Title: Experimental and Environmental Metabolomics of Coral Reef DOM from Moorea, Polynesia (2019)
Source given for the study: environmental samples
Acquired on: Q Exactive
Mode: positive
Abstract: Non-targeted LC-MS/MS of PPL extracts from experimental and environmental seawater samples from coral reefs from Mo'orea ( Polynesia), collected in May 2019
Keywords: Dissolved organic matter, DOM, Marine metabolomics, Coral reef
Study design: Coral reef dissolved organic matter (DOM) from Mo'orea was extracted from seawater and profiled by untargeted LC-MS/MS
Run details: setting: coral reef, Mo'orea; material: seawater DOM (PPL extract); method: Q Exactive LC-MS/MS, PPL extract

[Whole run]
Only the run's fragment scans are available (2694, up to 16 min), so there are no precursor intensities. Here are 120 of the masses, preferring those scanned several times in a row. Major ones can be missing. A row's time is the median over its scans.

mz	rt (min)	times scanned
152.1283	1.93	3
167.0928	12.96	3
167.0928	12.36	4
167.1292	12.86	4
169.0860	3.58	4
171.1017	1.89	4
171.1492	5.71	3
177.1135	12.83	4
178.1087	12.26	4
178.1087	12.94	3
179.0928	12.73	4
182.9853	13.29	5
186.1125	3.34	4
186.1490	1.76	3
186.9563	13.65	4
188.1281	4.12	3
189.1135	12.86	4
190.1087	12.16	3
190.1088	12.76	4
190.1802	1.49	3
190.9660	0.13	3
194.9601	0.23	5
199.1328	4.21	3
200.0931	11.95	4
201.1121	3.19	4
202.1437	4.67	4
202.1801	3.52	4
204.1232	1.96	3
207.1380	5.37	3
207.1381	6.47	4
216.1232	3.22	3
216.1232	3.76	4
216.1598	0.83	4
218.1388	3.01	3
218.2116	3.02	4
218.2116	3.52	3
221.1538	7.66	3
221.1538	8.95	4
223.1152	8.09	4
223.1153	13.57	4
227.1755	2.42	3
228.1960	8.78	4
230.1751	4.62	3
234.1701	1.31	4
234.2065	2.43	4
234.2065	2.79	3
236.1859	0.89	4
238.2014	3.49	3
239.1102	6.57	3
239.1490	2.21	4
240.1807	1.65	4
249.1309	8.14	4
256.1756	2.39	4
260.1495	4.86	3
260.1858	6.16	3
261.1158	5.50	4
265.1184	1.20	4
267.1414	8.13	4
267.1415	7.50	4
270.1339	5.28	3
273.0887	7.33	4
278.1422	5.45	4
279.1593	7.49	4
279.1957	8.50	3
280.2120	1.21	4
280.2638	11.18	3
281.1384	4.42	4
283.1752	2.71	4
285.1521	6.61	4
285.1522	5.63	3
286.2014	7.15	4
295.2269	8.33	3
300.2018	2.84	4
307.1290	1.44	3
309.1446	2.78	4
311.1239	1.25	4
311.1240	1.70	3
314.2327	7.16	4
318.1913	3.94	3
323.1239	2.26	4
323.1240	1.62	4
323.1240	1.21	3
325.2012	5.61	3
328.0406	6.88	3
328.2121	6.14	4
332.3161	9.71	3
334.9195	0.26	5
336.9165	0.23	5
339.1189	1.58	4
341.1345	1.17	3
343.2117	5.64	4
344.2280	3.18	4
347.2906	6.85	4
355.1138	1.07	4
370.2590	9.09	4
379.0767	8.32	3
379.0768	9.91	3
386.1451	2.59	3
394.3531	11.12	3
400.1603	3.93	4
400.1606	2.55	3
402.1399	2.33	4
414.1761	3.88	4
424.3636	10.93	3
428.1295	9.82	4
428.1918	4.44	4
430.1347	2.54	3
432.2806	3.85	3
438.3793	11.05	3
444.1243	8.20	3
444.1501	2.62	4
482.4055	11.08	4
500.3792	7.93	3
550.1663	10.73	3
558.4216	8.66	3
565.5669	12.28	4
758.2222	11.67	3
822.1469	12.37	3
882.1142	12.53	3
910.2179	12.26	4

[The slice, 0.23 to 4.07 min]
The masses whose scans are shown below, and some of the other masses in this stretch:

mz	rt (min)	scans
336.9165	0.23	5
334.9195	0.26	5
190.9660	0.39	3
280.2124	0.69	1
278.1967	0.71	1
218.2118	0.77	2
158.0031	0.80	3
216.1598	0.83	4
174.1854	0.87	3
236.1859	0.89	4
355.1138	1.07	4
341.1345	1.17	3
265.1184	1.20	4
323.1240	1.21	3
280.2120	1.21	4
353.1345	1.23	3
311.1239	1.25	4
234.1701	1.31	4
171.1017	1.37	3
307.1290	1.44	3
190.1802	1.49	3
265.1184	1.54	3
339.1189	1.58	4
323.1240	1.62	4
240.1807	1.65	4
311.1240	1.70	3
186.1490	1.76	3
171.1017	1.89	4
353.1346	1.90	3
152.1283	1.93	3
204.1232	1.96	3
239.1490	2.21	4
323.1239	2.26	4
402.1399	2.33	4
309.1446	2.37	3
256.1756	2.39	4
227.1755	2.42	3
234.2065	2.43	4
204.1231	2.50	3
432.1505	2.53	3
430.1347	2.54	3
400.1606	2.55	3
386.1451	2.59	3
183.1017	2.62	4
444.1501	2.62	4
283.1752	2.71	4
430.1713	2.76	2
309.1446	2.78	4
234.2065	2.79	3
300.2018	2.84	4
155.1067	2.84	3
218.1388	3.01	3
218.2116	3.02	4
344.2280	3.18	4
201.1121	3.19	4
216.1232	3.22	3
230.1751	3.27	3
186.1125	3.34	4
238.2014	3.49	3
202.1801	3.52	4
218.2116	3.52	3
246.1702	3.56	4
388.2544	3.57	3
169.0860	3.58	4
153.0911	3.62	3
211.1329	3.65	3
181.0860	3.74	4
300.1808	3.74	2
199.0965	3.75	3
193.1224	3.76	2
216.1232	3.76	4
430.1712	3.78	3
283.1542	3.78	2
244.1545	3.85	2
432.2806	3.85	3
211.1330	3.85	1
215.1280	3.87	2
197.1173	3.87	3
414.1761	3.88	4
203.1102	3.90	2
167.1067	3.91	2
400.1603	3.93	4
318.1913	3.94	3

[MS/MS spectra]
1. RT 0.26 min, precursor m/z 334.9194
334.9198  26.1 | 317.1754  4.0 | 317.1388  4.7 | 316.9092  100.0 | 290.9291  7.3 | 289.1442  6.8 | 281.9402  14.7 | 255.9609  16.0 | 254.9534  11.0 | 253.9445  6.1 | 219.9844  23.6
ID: Likely formula C13H6Cl4O2 ([M+H]+, ion C13H7Cl4O2+).
Peaks:
- 219.9844 = C12H6Cl2+•
- 254.9534 = C12H6Cl3+ (CHClO2 lost)
- 255.9609 = C12H7Cl3+•
- 281.9402 = C13H5Cl3O+•
- 290.9291 = C12H7Cl4+ (CO2 lost)
- 316.9092 = C13H5Cl4O+ (H2O lost)
- 334.9198 = C13H7Cl4O2+ (precursor)

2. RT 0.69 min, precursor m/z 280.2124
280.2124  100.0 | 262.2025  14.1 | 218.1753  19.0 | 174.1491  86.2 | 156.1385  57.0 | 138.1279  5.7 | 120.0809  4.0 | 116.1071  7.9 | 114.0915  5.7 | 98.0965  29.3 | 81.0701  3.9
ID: Likely formula C13H29NO5 ([M+H]+, ion C13H30NO5+).
Peaks:
- 81.0701 = C6H9+
- 98.0965 = C6H12N+
- 114.0915 = C6H12NO+
- 116.1071 = C6H14NO+ (C7H16O4 lost)
- 120.0809 = C8H10N+
- 138.1279 = C9H16N+
- 174.1491 = C9H20NO2+ (C4H10O3 lost)
- 218.1753 = C11H24NO3+ (C2H6O2 lost)
- 280.2124 = C13H30NO5+ (precursor)

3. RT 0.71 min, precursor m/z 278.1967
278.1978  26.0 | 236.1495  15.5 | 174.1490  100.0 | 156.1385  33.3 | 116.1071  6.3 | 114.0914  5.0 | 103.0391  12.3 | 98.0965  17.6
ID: The ion is C13H28NO5+.
Peaks:
- 98.0965 = C6H12N+ (C7H16O5 lost)
- 103.0391 = C4H7O3+ (C9H21NO2 lost)
- 114.0914 = C6H12NO+ (C7H16O4 lost)
- 116.1071 = C6H14NO+ (C7H14O4 lost)
- 156.1385 = C9H18NO+ (C4H10O4 lost)
- 174.1490 = C9H20NO2+ (C4H8O3 lost)
- 236.1495 = C10H22NO5+ (C3H6 lost)
- 278.1978 = C13H28NO5+ (precursor)

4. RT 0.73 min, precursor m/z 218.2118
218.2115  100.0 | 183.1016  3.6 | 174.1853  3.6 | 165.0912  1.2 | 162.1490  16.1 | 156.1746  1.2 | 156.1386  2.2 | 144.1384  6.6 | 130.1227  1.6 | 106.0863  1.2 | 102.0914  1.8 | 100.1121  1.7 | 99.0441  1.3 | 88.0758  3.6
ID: The ion is C12H28NO2+.
Peaks:
- 88.0758 = C4H10NO+ (C8H18O lost)
- 100.1121 = C6H14N+ (C6H14O2 lost)
- 102.0914 = C5H12NO+ (C7H16O lost)
- 106.0863 = C4H12NO2+ (C8H16 lost)
- 130.1227 = C7H16NO+ (C5H12O lost)
- 144.1384 = C8H18NO+ (C4H10O lost)
- 156.1386 = C9H18NO+
- 156.1746 = C10H22N+ (C2H6O2 lost)
- 162.1490 = C8H20NO2+ (C4H8 lost)
- 174.1853 = C10H24NO+ (C2H4O lost)
- 218.2115 = C12H28NO2+ (precursor)

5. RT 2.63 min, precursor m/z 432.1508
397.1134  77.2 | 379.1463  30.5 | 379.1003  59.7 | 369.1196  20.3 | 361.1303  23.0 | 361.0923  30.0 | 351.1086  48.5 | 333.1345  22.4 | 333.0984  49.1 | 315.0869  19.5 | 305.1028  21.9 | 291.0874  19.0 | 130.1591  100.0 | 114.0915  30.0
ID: The ion is C18H26NO11+.
Peaks:
- 291.0874 = C15H15O6+
- 305.1028 = C16H17O6+
- 315.0869 = C17H15O6+
- 351.1086 = C17H19O8+
- 361.0923 = C18H17O8+
- 397.1134 = C18H21O10+ (H2O + NH3 lost)

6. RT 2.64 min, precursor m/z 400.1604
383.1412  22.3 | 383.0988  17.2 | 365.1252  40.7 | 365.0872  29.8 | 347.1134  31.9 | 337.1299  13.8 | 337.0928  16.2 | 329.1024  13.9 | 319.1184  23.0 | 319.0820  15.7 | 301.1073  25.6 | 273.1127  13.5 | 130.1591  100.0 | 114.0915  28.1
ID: The ion is C18H26NO9+.
Peaks:
- 273.1127 = C16H17O4+
- 301.1073 = C17H17O5+
- 319.0820 = C16H15O7+
- 319.1184 = C17H19O6+
- 329.1024 = C18H17O6+
- 337.0928 = C16H17O8+
- 347.1134 = C18H19O7+ (2 H2O + NH3 lost)

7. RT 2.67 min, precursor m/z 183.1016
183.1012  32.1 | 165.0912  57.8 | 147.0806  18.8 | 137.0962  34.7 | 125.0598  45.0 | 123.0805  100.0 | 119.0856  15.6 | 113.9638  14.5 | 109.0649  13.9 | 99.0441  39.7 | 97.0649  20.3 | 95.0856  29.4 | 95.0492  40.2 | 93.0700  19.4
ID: The ion is C10H15O3+.
Peaks:
- 93.0700 = C7H9+ (C3H6O3 lost)
- 95.0492 = C6H7O+ (C4H8O2 lost)
- 95.0856 = C7H11+ (C3H4O3 lost)
- 97.0649 = C6H9O+ (C4H6O2 lost)
- 99.0441 = C5H7O2+ (C5H8O lost)
- 109.0649 = C7H9O+ (C3H6O2 lost)
- 119.0856 = C9H11+ (CH2O2 + H2O lost)
- 125.0598 = C7H9O2+ (C3H6O lost)
- 137.0962 = C9H13O+ (CH2O2 lost)
- 147.0806 = C10H11O+ (2 H2O lost)
- 165.0912 = C10H13O2+ (H2O lost)
- 183.1012 = C10H15O3+ (precursor)

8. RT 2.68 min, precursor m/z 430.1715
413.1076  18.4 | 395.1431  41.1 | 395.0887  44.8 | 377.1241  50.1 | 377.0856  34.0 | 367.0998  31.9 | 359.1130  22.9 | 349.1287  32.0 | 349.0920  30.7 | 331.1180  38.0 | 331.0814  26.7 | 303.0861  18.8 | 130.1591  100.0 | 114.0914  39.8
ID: The ion is C19H28NO10+.
Peaks:
- 303.0861 = C16H15O6+
- 331.0814 = C17H15O7+
- 331.1180 = C18H19O6+
- 349.0920 = C17H17O8+
- 349.1287 = C18H21O7+
- 359.1130 = C19H19O7+
- 377.1241 = C19H21O8+ (2 H2O + NH3 lost)

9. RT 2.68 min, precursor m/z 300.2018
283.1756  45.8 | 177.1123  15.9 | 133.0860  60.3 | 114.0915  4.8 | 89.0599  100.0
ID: C12H26O7, seen as [M+NH4]+; assigned to Hexaethylene glycol, OCCOCCOCCOCCOCCOCCO. Class: Organooxygen compounds.
Peaks:
- 89.0599 = C4H9O2+ (*CCOCCO)
- 283.1756 = C12H27O7+ (NH3 lost)
Ranked candidates for C12H26O7 [M+NH4]+:
- Hexaethylene glycol, OCCOCCOCCOCCOCCOCCO, p=95%
- not listed, p=5%

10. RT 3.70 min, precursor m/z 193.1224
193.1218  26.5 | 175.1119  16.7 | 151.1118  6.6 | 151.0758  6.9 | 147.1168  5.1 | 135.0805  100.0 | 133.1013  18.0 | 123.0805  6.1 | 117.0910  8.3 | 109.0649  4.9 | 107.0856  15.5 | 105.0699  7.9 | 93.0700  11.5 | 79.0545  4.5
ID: The ion is C12H17O2+.
Peaks:
- 79.0545 = C6H7+ (C6H10O2 lost)
- 93.0700 = C7H9+ (C5H8O2 lost)
- 105.0699 = C8H9+ (C4H8O2 lost)
- 107.0856 = C8H11+ (C4H6O2 lost)
- 109.0649 = C7H9O+ (C5H8O lost)
- 117.0910 = C6H13O2+ (C6H4 lost)
- 135.0805 = C9H11O+ (C3H6O lost)
- 147.1168 = C11H15+ (CH2O2 lost)
- 151.0758 = C9H11O2+ (C3H6 lost)
- 151.1118 = C10H15O+ (C2H2O lost)
- 175.1119 = C12H15O+ (H2O lost)
- 193.1218 = C12H17O2+ (precursor)

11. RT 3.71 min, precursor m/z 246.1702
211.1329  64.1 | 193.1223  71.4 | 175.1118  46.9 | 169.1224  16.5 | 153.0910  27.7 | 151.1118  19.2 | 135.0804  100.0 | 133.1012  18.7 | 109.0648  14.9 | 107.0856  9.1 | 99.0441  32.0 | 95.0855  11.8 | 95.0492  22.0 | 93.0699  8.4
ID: The ion is C12H24NO4+.
Peaks:
- 93.0699 = C7H9+
- 95.0492 = C6H7O+
- 95.0855 = C7H11+ (C5H13NO4 lost)
- 99.0441 = C5H7O2+ (C7H17NO2 lost)
- 107.0856 = C8H11+
- 109.0648 = C7H9O+
- 135.0804 = C9H11O+
- 151.1118 = C10H15O+
- 153.0910 = C9H13O2+
- 169.1224 = C10H17O2+ (C2H7NO2 lost)
- 175.1118 = C12H15O+
- 193.1223 = C12H17O2+ (2 H2O + NH3 lost)
- 211.1329 = C12H19O3+ (H2O + NH3 lost)

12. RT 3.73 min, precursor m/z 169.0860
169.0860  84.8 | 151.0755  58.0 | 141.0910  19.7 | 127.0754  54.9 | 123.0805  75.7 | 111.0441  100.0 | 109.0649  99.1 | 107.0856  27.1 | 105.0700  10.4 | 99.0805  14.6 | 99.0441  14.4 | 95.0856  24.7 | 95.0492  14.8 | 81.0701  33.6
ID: The ion is C9H13O3+.
Peaks:
- 81.0701 = C6H9+ (C3H4O3 lost)
- 95.0492 = C6H7O+ (C3H6O2 lost)
- 95.0856 = C7H11+ (C2H2O3 lost)
- 99.0441 = C5H7O2+ (C4H6O lost)
- 99.0805 = C6H11O+ (C3H2O2 lost)
- 105.0700 = C8H9+ (CH2O2 + H2O lost)
- 107.0856 = C8H11+ (CH2O3 lost)
- 109.0649 = C7H9O+ (C2H4O2 lost)
- 111.0441 = C6H7O2+ (C3H6O lost)
- 127.0754 = C7H11O2+ (C2H2O lost)
- 141.0910 = C8H13O2+ (CO lost)
- 151.0755 = C9H11O2+ (H2O lost)
- 169.0860 = C9H13O3+ (precursor)
Ranked candidates for C9H12O3 [M+H]+:
- 3-methyl-2-(3-oxobutyl)-2H-furan-5-one, CC(=O)CCC1OC(=O)C=C1C, p=18%
- Epoxyoxophorone, CC1(C)CC(=O)C2OC2(C)C1=O, p=4%
- 2-(3-oxobutyl)cyclopentane-1,3-dione, CC(=O)CCC1C(=O)CCC1=O, p=3%
- CC(=O)CCC1=C(C)COC1=O (in silico), p=3%
- not listed, p=72%

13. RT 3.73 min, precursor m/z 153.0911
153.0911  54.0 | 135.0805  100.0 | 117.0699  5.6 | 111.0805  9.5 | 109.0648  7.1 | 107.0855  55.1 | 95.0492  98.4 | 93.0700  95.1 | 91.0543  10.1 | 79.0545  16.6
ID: The ion is C9H13O2+.
Peaks:
- 79.0545 = C6H7+ (C3H6O2 lost)
- 91.0543 = C7H7+ (C2H6O2 lost)
- 93.0700 = C7H9+ (C2H4O2 lost)
- 95.0492 = C6H7O+ (C3H6O lost)
- 107.0855 = C8H11+ (CH2O2 lost)
- 109.0648 = C7H9O+ (C2H4O lost)
- 111.0805 = C7H11O+ (C2H2O lost)
- 117.0699 = C9H9+ (2 H2O lost)
- 135.0805 = C9H11O+ (H2O lost)
- 153.0911 = C9H13O2+ (precursor)

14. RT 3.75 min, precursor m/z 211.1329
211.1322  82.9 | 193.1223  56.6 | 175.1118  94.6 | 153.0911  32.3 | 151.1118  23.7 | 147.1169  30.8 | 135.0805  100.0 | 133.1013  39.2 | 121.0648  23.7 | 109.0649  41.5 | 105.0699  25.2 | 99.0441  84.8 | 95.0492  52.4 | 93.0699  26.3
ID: The ion is C12H19O3+.
Peaks:
- 93.0699 = C7H9+ (C5H10O3 lost)
- 95.0492 = C6H7O+ (C6H12O2 lost)
- 99.0441 = C5H7O2+ (C7H12O lost)
- 105.0699 = C8H9+ (C4H10O3 lost)
- 109.0649 = C7H9O+ (C5H10O2 lost)
- 121.0648 = C8H9O+ (C4H10O2 lost)
- 135.0805 = C9H11O+ (C3H8O2 lost)
- 147.1169 = C11H15+ (CH2O2 + H2O lost)
- 151.1118 = C10H15O+ (C2H4O2 lost)
- 153.0911 = C9H13O2+ (C3H6O lost)
- 175.1118 = C12H15O+ (2 H2O lost)
- 193.1223 = C12H17O2+ (H2O lost)
- 211.1322 = C12H19O3+ (precursor)

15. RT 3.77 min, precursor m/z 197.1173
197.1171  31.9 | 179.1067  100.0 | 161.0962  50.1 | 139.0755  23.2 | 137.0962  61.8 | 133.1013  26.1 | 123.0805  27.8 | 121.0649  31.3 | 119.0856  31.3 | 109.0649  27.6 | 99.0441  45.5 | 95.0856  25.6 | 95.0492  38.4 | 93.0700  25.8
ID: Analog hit: 5-(6-Methyl-6-hydroxyheptyl)furan-2(5H)-one | CC(C)(O)CCCCCC1C=CC(=O)O1 | [M+H-H2O]+ | delta +1.9793 | +O -CH2. (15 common, 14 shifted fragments) Ion formula C11H17O3+. The formula is firmer than the structure.
Peaks:
- 93.0700 = C7H9+ (C4H8O3 lost)
- 95.0492 = C6H7O+ (C5H10O2 lost)
- 95.0856 = C7H11+ (C4H6O3 lost)
- 99.0441 = C5H7O2+ (C6H10O lost)
- 109.0649 = C7H9O+ (C4H8O2 lost)
- 119.0856 = C9H11+ (C2H6O3 lost)
- 121.0649 = C8H9O+ (C3H8O2 lost)
- 137.0962 = C9H13O+ (C2H4O2 lost)
- 139.0755 = C8H11O2+ (C3H6O lost)
- 161.0962 = C11H13O+ (2 H2O lost)
- 179.1067 = C11H15O2+ (H2O lost)
- 197.1171 = C11H17O3+ (precursor)

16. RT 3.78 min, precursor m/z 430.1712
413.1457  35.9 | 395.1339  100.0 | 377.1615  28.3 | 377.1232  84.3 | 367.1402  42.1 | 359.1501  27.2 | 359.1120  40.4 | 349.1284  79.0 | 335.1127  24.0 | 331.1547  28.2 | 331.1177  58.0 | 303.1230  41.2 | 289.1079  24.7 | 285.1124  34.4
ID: Likely formula C19H24O10 ([M+NH4]+, ion C19H28NO10+).
Peaks:
- 285.1124 = C17H17O4+
- 289.1079 = C16H17O5+
- 303.1230 = C17H19O5+
- 331.1177 = C18H19O6+
- 335.1127 = C17H19O7+
- 349.1284 = C18H21O7+
- 359.1120 = C19H19O7+
- 377.1232 = C19H21O8+ (2 H2O + NH3 lost)
- 395.1339 = C19H23O9+ (H2O + NH3 lost)
- 413.1457 = C19H25O10+ (NH3 lost)

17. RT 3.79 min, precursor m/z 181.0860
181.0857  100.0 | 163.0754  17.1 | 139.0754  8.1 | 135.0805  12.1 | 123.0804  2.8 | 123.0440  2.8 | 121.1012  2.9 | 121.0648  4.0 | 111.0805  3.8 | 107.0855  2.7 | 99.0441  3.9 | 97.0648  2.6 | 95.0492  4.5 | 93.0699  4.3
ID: The ion is C10H13O3+.
Peaks:
- 93.0699 = C7H9+ (C3H4O3 lost)
- 95.0492 = C6H7O+ (C4H6O2 lost)
- 97.0648 = C6H9O+ (C4H4O2 lost)
- 99.0441 = C5H7O2+ (C5H6O lost)
- 107.0855 = C8H11+ (C2H2O3 lost)
- 111.0805 = C7H11O+ (C3H2O2 lost)
- 121.0648 = C8H9O+ (C2H4O2 lost)
- 123.0440 = C7H7O2+ (C3H6O lost)
- 135.0805 = C9H11O+ (CH2O2 lost)
- 139.0754 = C8H11O2+ (C2H2O lost)
- 163.0754 = C10H11O2+ (H2O lost)
- 181.0857 = C10H13O3+ (precursor)

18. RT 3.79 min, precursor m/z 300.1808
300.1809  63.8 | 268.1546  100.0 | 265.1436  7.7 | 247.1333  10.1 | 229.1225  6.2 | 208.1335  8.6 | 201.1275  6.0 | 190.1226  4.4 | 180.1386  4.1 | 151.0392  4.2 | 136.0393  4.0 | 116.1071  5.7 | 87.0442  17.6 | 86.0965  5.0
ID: The ion is C15H26NO5+.
Peaks:
- 86.0965 = C5H12N+
- 87.0442 = C4H7O2+
- 116.1071 = C6H14NO+ (C9H12O4 lost)
- 136.0393 = C7H6NO2+
- 151.0392 = C8H7O3+
- 180.1386 = C11H18NO+ (C4H8O4 lost)
- 190.1226 = C12H16NO+
- 201.1275 = C14H17O+
- 208.1335 = C12H18NO2+ (C3H8O3 lost)
- 229.1225 = C15H17O2+
- 247.1333 = C15H19O3+ (2 H2O + NH3 lost)
- 265.1436 = C15H21O4+ (H2O + NH3 lost)
- 268.1546 = C14H22NO4+ (CH4O lost)
- 300.1809 = C15H26NO5+ (precursor)

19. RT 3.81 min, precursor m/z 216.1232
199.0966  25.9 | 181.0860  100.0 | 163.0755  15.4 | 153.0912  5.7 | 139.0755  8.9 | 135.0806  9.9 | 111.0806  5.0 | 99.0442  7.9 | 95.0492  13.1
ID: Likely formula C10H14O4 ([M+NH4]+, ion C10H18NO4+).
Peaks:
- 95.0492 = C6H7O+ (C4H11NO3 lost)
- 99.0442 = C5H7O2+ (C5H11NO2 lost)
- 111.0806 = C7H11O+ (C3H7NO3 lost)
- 135.0806 = C9H11O+
- 139.0755 = C8H11O2+ (C2H7NO2 lost)
- 153.0912 = C9H13O2+ (CH5NO2 lost)
- 163.0755 = C10H11O2+ (2 H2O + NH3 lost)
- 181.0860 = C10H13O3+ (H2O + NH3 lost)
- 199.0966 = C10H15O4+ (NH3 lost)

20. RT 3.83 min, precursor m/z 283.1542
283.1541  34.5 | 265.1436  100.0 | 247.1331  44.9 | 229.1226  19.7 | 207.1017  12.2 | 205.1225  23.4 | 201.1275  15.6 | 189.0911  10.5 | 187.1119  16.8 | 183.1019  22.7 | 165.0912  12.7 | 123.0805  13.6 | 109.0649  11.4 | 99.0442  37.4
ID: The ion is C15H23O5+.
Peaks:
- 99.0442 = C5H7O2+ (C10H16O3 lost)
- 109.0649 = C7H9O+ (C8H14O4 lost)
- 165.0912 = C10H13O2+ (C5H10O3 lost)
- 183.1019 = C10H15O3+ (C5H8O2 lost)
- 187.1119 = C13H15O+
- 189.0911 = C12H13O2+
- 201.1275 = C14H17O+
- 205.1225 = C13H17O2+ (C2H6O3 lost)
- 207.1017 = C12H15O3+ (C3H8O2 lost)
- 229.1226 = C15H17O2+ (3 H2O lost)
- 247.1331 = C15H19O3+ (2 H2O lost)
- 265.1436 = C15H21O4+ (H2O lost)
- 283.1541 = C15H23O5+ (precursor)

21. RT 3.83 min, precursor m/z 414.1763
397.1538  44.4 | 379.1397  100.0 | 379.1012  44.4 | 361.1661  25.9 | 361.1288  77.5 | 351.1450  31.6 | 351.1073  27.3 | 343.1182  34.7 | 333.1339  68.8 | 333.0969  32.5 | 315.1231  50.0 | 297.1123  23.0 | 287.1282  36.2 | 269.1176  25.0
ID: Likely formula C19H24O9 ([M+NH4]+, ion C19H28NO9+).
Peaks:
- 269.1176 = C17H17O3+
- 287.1282 = C17H19O4+
- 297.1123 = C18H17O4+
- 315.1231 = C18H19O5+
- 333.0969 = C17H17O7+
- 333.1339 = C18H21O6+
- 343.1182 = C19H19O6+
- 351.1073 = C17H19O8+
- 351.1450 = C18H23O7+ (CH5NO2 lost)
- 361.1288 = C19H21O7+ (2 H2O + NH3 lost)
- 379.1397 = C19H23O8+ (H2O + NH3 lost)

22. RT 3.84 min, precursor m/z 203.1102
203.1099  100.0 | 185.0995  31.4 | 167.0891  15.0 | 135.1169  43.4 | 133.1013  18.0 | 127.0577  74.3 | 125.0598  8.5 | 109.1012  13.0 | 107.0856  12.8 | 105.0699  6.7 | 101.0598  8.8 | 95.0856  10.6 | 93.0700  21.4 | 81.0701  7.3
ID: The ion is C10H19O2S+.
Peaks:
- 81.0701 = C6H9+ (C4H10O2S lost)
- 93.0700 = C7H9+
- 95.0856 = C7H11+ (C3H8O2S lost)
- 101.0598 = C5H9O2+ (C5H10S lost)
- 105.0699 = C8H9+
- 107.0856 = C8H11+
- 109.1012 = C8H13+ (C2H6O2S lost)
- 125.0598 = C7H9O2+
- 127.0577 = C7H11S+ (C3H8O2 lost)
- 135.1169 = C10H15+
- 167.0891 = C10H15S+ (2 H2O lost)
- 185.0995 = C10H17OS+ (H2O lost)
- 203.1099 = C10H19O2S+ (precursor)

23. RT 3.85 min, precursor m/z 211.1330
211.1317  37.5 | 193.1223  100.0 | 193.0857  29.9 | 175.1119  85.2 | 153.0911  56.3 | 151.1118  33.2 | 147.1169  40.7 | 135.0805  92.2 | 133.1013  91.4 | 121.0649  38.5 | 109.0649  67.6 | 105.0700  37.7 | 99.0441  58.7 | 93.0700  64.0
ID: Likely formula C12H18O3 ([M+H]+, ion C12H19O3+).
Peaks:
- 93.0700 = C7H9+ (C5H10O3 lost)
- 99.0441 = C5H7O2+ (C7H12O lost)
- 105.0700 = C8H9+ (C4H10O3 lost)
- 109.0649 = C7H9O+ (C5H10O2 lost)
- 121.0649 = C8H9O+ (C4H10O2 lost)
- 135.0805 = C9H11O+ (C3H8O2 lost)
- 147.1169 = C11H15+ (CH2O2 + H2O lost)
- 151.1118 = C10H15O+ (C2H4O2 lost)
- 153.0911 = C9H13O2+ (C3H6O lost)
- 175.1119 = C12H15O+ (2 H2O lost)
- 193.1223 = C12H17O2+ (H2O lost)
- 211.1317 = C12H19O3+ (precursor)

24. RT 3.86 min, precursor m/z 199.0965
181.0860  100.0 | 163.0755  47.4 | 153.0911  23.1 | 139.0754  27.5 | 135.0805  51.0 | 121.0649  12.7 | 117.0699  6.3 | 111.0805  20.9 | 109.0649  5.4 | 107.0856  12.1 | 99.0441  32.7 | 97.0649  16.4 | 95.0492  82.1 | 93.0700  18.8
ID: Appears at about the same time as scan 19, and together they fit one molecule, C10H14O4, as [M+NH4]+ there and [M+H]+ here. That would make the ion C10H15O4+.
Peaks:
- 93.0700 = C7H9+ (C3H6O4 lost)
- 95.0492 = C6H7O+ (C4H8O3 lost)
- 97.0649 = C6H9O+ (C4H6O3 lost)
- 99.0441 = C5H7O2+ (C5H8O2 lost)
- 107.0856 = C8H11+ (C2H4O4 lost)
- 109.0649 = C7H9O+ (C3H6O3 lost)
- 111.0805 = C7H11O+ (C3H4O3 lost)
- 121.0649 = C8H9O+ (C2H6O3 lost)
- 135.0805 = C9H11O+ (CH2O2 + H2O lost)
- 139.0754 = C8H11O2+ (C2H4O2 lost)
- 153.0911 = C9H13O2+ (CH2O2 lost)
- 163.0755 = C10H11O2+ (2 H2O lost)
- 181.0860 = C10H13O3+ (H2O lost)

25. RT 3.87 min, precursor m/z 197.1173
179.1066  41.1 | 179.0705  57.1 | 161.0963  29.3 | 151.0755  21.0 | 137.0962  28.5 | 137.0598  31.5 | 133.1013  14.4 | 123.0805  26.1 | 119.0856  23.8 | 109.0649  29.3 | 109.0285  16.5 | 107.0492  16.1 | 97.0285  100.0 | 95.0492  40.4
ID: The ion is C11H17O3+.
Peaks:
- 95.0492 = C6H7O+ (C5H10O2 lost)
- 97.0285 = C5H5O2+ (C6H12O lost)
- 107.0492 = C7H7O+ (C4H10O2 lost)
- 109.0285 = C6H5O2+ (C5H12O lost)
- 109.0649 = C7H9O+ (C4H8O2 lost)
- 119.0856 = C9H11+ (C2H6O3 lost)
- 137.0598 = C8H9O2+ (C3H8O lost)
- 137.0962 = C9H13O+ (C2H4O2 lost)
- 151.0755 = C9H11O2+ (C2H6O lost)
- 161.0963 = C11H13O+ (2 H2O lost)
- 179.1066 = C11H15O2+ (H2O lost)

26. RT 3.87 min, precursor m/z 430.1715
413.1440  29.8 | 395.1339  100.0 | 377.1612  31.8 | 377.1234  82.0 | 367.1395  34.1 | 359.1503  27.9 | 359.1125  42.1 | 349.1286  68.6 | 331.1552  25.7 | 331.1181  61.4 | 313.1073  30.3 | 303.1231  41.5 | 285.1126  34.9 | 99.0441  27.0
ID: Likely formula C19H24O10 ([M+NH4]+, ion C19H28NO10+).
Peaks:
- 99.0441 = C5H7O2+
- 285.1126 = C17H17O4+
- 303.1231 = C17H19O5+
- 313.1073 = C18H17O5+
- 331.1181 = C18H19O6+
- 349.1286 = C18H21O7+
- 359.1125 = C19H19O7+
- 367.1395 = C18H23O8+ (CH5NO2 lost)
- 377.1234 = C19H21O8+ (2 H2O + NH3 lost)
- 395.1339 = C19H23O9+ (H2O + NH3 lost)
- 413.1440 = C19H25O10+ (NH3 lost)

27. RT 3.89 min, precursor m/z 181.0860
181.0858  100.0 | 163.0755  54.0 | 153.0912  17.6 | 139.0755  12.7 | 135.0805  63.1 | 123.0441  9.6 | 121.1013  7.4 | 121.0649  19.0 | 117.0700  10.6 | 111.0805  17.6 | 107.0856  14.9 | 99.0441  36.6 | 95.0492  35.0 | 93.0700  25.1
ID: Level 3: related to the [M+H-H2O]+ ion of 3,4-dihydroxyphenylglycol, OCC(O)c1ccc(O)c(O)c1, with +C2H4 (+28.0313 Da). 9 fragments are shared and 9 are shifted. Ion formula C10H13O3+. The scaffold is a hypothesis.
Peaks:
- 93.0700 = C7H9+ (C3H4O3 lost)
- 95.0492 = C6H7O+ (C4H6O2 lost)
- 107.0856 = C8H11+ (C2H2O3 lost)
- 111.0805 = C7H11O+ (C3H2O2 lost)
- 121.0649 = C8H9O+ (C2H4O2 lost)
- 123.0441 = C7H7O2+ (C3H6O lost)
- 135.0805 = C9H11O+ (CH2O2 lost)
- 139.0755 = C8H11O2+ (C2H2O lost)
- 153.0912 = C9H13O2+ (CO lost)
- 163.0755 = C10H11O2+ (H2O lost)
- 181.0858 = C10H13O3+ (precursor)

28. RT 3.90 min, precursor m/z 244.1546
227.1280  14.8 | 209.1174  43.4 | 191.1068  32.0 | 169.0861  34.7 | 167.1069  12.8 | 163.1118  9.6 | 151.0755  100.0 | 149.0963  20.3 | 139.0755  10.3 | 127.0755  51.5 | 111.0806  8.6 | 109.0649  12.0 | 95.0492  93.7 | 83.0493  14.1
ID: The ion is C12H22NO4+.
Peaks:
- 83.0493 = C5H7O+ (C7H15NO3 lost)
- 95.0492 = C6H7O+ (C6H15NO3 lost)
- 109.0649 = C7H9O+ (C5H13NO3 lost)
- 111.0806 = C7H11O+ (C5H11NO3 lost)
- 127.0755 = C7H11O2+ (C5H11NO2 lost)
- 139.0755 = C8H11O2+ (C4H11NO2 lost)
- 149.0963 = C10H13O+
- 151.0755 = C9H11O2+
- 163.1118 = C11H15O+
- 167.1069 = C10H15O2+ (C2H7NO2 lost)
- 169.0861 = C9H13O3+ (C3H9NO lost)
- 191.1068 = C12H15O2+ (2 H2O + NH3 lost)
- 209.1174 = C12H17O3+ (H2O + NH3 lost)
- 227.1280 = C12H19O4+ (NH3 lost)

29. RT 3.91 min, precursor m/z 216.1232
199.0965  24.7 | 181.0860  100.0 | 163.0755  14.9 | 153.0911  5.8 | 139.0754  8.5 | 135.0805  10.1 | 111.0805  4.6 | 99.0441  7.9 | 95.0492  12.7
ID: The ion is C10H18NO4+.
Peaks:
- 95.0492 = C6H7O+ (C4H11NO3 lost)
- 99.0441 = C5H7O2+ (C5H11NO2 lost)
- 111.0805 = C7H11O+ (C3H7NO3 lost)
- 135.0805 = C9H11O+
- 139.0754 = C8H11O2+ (C2H7NO2 lost)
- 153.0911 = C9H13O2+ (CH5NO2 lost)
- 163.0755 = C10H11O2+ (2 H2O + NH3 lost)
- 181.0860 = C10H13O3+ (H2O + NH3 lost)
- 199.0965 = C10H15O4+ (NH3 lost)

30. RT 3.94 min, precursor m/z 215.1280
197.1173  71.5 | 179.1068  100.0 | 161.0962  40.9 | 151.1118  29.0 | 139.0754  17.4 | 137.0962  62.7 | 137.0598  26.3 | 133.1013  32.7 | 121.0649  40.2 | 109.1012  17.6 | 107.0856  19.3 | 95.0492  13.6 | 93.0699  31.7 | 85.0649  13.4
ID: The ion is C11H19O4+.
Peaks:
- 85.0649 = C5H9O+ (C6H10O3 lost)
- 93.0699 = C7H9+ (C4H10O4 lost)
- 95.0492 = C6H7O+ (C5H12O3 lost)
- 107.0856 = C8H11+ (C3H8O4 lost)
- 109.1012 = C8H13+ (C3H6O4 lost)
- 121.0649 = C8H9O+
- 137.0598 = C8H9O2+
- 137.0962 = C9H13O+ (C2H6O3 lost)
- 139.0754 = C8H11O2+ (C3H8O2 lost)
- 151.1118 = C10H15O+ (CH2O2 + H2O lost)
- 161.0962 = C11H13O+ (3 H2O lost)
- 179.1068 = C11H15O2+ (2 H2O lost)
- 197.1173 = C11H17O3+ (H2O lost)

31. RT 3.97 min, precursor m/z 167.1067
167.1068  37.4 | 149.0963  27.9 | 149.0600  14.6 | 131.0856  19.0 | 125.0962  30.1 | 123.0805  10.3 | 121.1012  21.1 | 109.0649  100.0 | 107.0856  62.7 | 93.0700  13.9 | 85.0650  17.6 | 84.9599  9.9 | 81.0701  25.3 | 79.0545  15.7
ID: The ion is C10H15O2+.
Peaks:
- 79.0545 = C6H7+ (C4H8O2 lost)
- 81.0701 = C6H9+ (C4H6O2 lost)
- 85.0650 = C5H9O+ (C5H6O lost)
- 93.0700 = C7H9+ (C3H6O2 lost)
- 107.0856 = C8H11+ (C2H4O2 lost)
- 109.0649 = C7H9O+ (C3H6O lost)
- 125.0962 = C8H13O+ (C2H2O lost)
- 131.0856 = C10H11+ (2 H2O lost)
- 149.0963 = C10H13O+ (H2O lost)
- 167.1068 = C10H15O2+ (precursor)

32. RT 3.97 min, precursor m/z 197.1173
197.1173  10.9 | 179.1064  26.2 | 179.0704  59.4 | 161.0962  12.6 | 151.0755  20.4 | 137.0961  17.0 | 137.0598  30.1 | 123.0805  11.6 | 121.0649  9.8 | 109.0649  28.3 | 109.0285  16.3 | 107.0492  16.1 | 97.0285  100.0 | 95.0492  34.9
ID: The ion is C11H17O3+.
Peaks:
- 95.0492 = C6H7O+ (C5H10O2 lost)
- 97.0285 = C5H5O2+ (C6H12O lost)
- 107.0492 = C7H7O+ (C4H10O2 lost)
- 109.0285 = C6H5O2+ (C5H12O lost)
- 109.0649 = C7H9O+ (C4H8O2 lost)
- 121.0649 = C8H9O+ (C3H8O2 lost)
- 137.0598 = C8H9O2+ (C3H8O lost)
- 137.0961 = C9H13O+ (C2H4O2 lost)
- 151.0755 = C9H11O2+ (C2H6O lost)
- 161.0962 = C11H13O+ (2 H2O lost)
- 179.1064 = C11H15O2+ (H2O lost)
- 197.1173 = C11H17O3+ (precursor)

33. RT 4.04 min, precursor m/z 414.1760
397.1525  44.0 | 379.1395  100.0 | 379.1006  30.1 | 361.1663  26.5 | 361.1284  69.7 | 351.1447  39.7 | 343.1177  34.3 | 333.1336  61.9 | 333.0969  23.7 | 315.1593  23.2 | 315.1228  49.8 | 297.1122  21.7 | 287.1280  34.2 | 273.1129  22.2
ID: Likely formula C19H24O9 ([M+NH4]+, ion C19H28NO9+).
Peaks:
- 273.1129 = C16H17O4+
- 287.1280 = C17H19O4+
- 297.1122 = C18H17O4+
- 315.1228 = C18H19O5+
- 333.0969 = C17H17O7+
- 333.1336 = C18H21O6+
- 343.1177 = C19H19O6+
- 351.1447 = C18H23O7+ (CH5NO2 lost)
- 361.1284 = C19H21O7+ (2 H2O + NH3 lost)
- 379.1395 = C19H23O8+ (H2O + NH3 lost)

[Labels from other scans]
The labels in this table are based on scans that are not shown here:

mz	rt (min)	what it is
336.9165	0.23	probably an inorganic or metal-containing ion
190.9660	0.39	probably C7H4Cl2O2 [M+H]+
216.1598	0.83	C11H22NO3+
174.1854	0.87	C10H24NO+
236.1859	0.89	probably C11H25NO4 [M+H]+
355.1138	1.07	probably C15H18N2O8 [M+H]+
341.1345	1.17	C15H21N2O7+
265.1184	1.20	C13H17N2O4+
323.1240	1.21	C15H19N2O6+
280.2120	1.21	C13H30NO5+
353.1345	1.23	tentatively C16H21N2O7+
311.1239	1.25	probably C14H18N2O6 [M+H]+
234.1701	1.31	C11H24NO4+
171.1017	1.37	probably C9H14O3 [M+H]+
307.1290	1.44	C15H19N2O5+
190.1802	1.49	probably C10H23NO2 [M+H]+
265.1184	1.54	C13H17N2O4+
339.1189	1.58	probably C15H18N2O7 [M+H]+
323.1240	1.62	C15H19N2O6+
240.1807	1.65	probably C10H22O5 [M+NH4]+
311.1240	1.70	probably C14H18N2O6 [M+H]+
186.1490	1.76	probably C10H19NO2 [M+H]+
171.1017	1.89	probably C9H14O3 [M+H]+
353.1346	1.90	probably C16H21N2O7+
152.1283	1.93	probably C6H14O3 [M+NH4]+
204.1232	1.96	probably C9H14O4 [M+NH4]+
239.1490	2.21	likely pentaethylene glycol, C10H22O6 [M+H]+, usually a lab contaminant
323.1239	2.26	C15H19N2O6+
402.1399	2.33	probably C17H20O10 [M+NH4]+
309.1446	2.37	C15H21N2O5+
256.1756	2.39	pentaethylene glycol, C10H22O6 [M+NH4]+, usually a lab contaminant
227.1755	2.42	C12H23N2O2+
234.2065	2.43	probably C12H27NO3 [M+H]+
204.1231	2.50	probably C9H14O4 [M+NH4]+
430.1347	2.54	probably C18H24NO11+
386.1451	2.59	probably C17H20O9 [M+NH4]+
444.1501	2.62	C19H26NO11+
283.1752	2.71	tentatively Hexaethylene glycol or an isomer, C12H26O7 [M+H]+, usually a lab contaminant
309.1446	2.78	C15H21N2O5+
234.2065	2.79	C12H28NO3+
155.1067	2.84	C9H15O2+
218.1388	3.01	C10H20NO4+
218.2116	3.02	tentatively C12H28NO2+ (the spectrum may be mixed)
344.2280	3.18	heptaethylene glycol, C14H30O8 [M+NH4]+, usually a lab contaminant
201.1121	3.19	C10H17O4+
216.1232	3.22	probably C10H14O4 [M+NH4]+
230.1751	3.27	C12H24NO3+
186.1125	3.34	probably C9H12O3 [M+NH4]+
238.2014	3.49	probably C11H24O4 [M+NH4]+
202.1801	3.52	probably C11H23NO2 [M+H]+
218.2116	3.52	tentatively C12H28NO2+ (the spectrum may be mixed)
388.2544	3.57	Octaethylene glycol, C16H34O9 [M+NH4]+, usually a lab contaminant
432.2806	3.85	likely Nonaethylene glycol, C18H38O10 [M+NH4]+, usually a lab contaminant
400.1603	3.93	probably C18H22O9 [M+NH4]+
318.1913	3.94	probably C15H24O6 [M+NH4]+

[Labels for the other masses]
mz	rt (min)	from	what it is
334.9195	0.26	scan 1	probably C13H6Cl4O2 [M+H]+
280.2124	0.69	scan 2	probably C13H29NO5 [M+H]+
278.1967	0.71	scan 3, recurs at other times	C13H28NO5+ (perhaps background, or a peak's tail)
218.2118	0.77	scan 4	C12H28NO2+
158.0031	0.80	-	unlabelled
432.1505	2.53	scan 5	C18H26NO11+
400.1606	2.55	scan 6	C18H26NO9+
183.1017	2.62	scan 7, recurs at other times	C10H15O3+ (perhaps background, or a peak's tail)
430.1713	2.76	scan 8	C19H28NO10+
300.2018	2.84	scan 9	Hexaethylene glycol, C12H26O7 [M+NH4]+, usually a lab contaminant
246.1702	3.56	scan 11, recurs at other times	C12H24NO4+ (perhaps background, or a peak's tail)
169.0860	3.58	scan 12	C9H13O3+
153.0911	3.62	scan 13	C9H13O2+
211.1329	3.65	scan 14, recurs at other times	C12H19O3+ (perhaps background, or a peak's tail)
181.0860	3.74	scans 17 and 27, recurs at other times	C10H13O3+ (perhaps background, or a peak's tail)
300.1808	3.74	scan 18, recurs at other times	C15H26NO5+ (perhaps background, or a peak's tail)
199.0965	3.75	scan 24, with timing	probably [M+H]+ of the molecule that gives 216.1232 (C10H14O4)
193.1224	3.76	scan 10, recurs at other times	C12H17O2+ (perhaps background, or a peak's tail)
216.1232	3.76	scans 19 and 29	probably C10H14O4 [M+NH4]+
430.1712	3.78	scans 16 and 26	probably C19H24O10 [M+NH4]+
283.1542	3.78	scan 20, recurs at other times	C15H23O5+ (perhaps background, or a peak's tail)
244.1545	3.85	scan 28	C12H22NO4+
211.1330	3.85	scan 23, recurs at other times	probably C12H18O3 [M+H]+ (perhaps background, or a peak's tail)
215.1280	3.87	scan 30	C11H19O4+
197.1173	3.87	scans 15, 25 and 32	C11H17O3+
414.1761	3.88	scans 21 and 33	probably C19H24O9 [M+NH4]+
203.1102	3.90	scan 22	C10H19O2S+
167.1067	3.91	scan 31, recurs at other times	C10H15O2+ (perhaps background, or a peak's tail)

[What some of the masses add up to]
- At 3.76 min, 2 masses probably come from one molecule, C10H14O4: 216.1232 [M+NH4]+ and 199.0965 [M+H]+.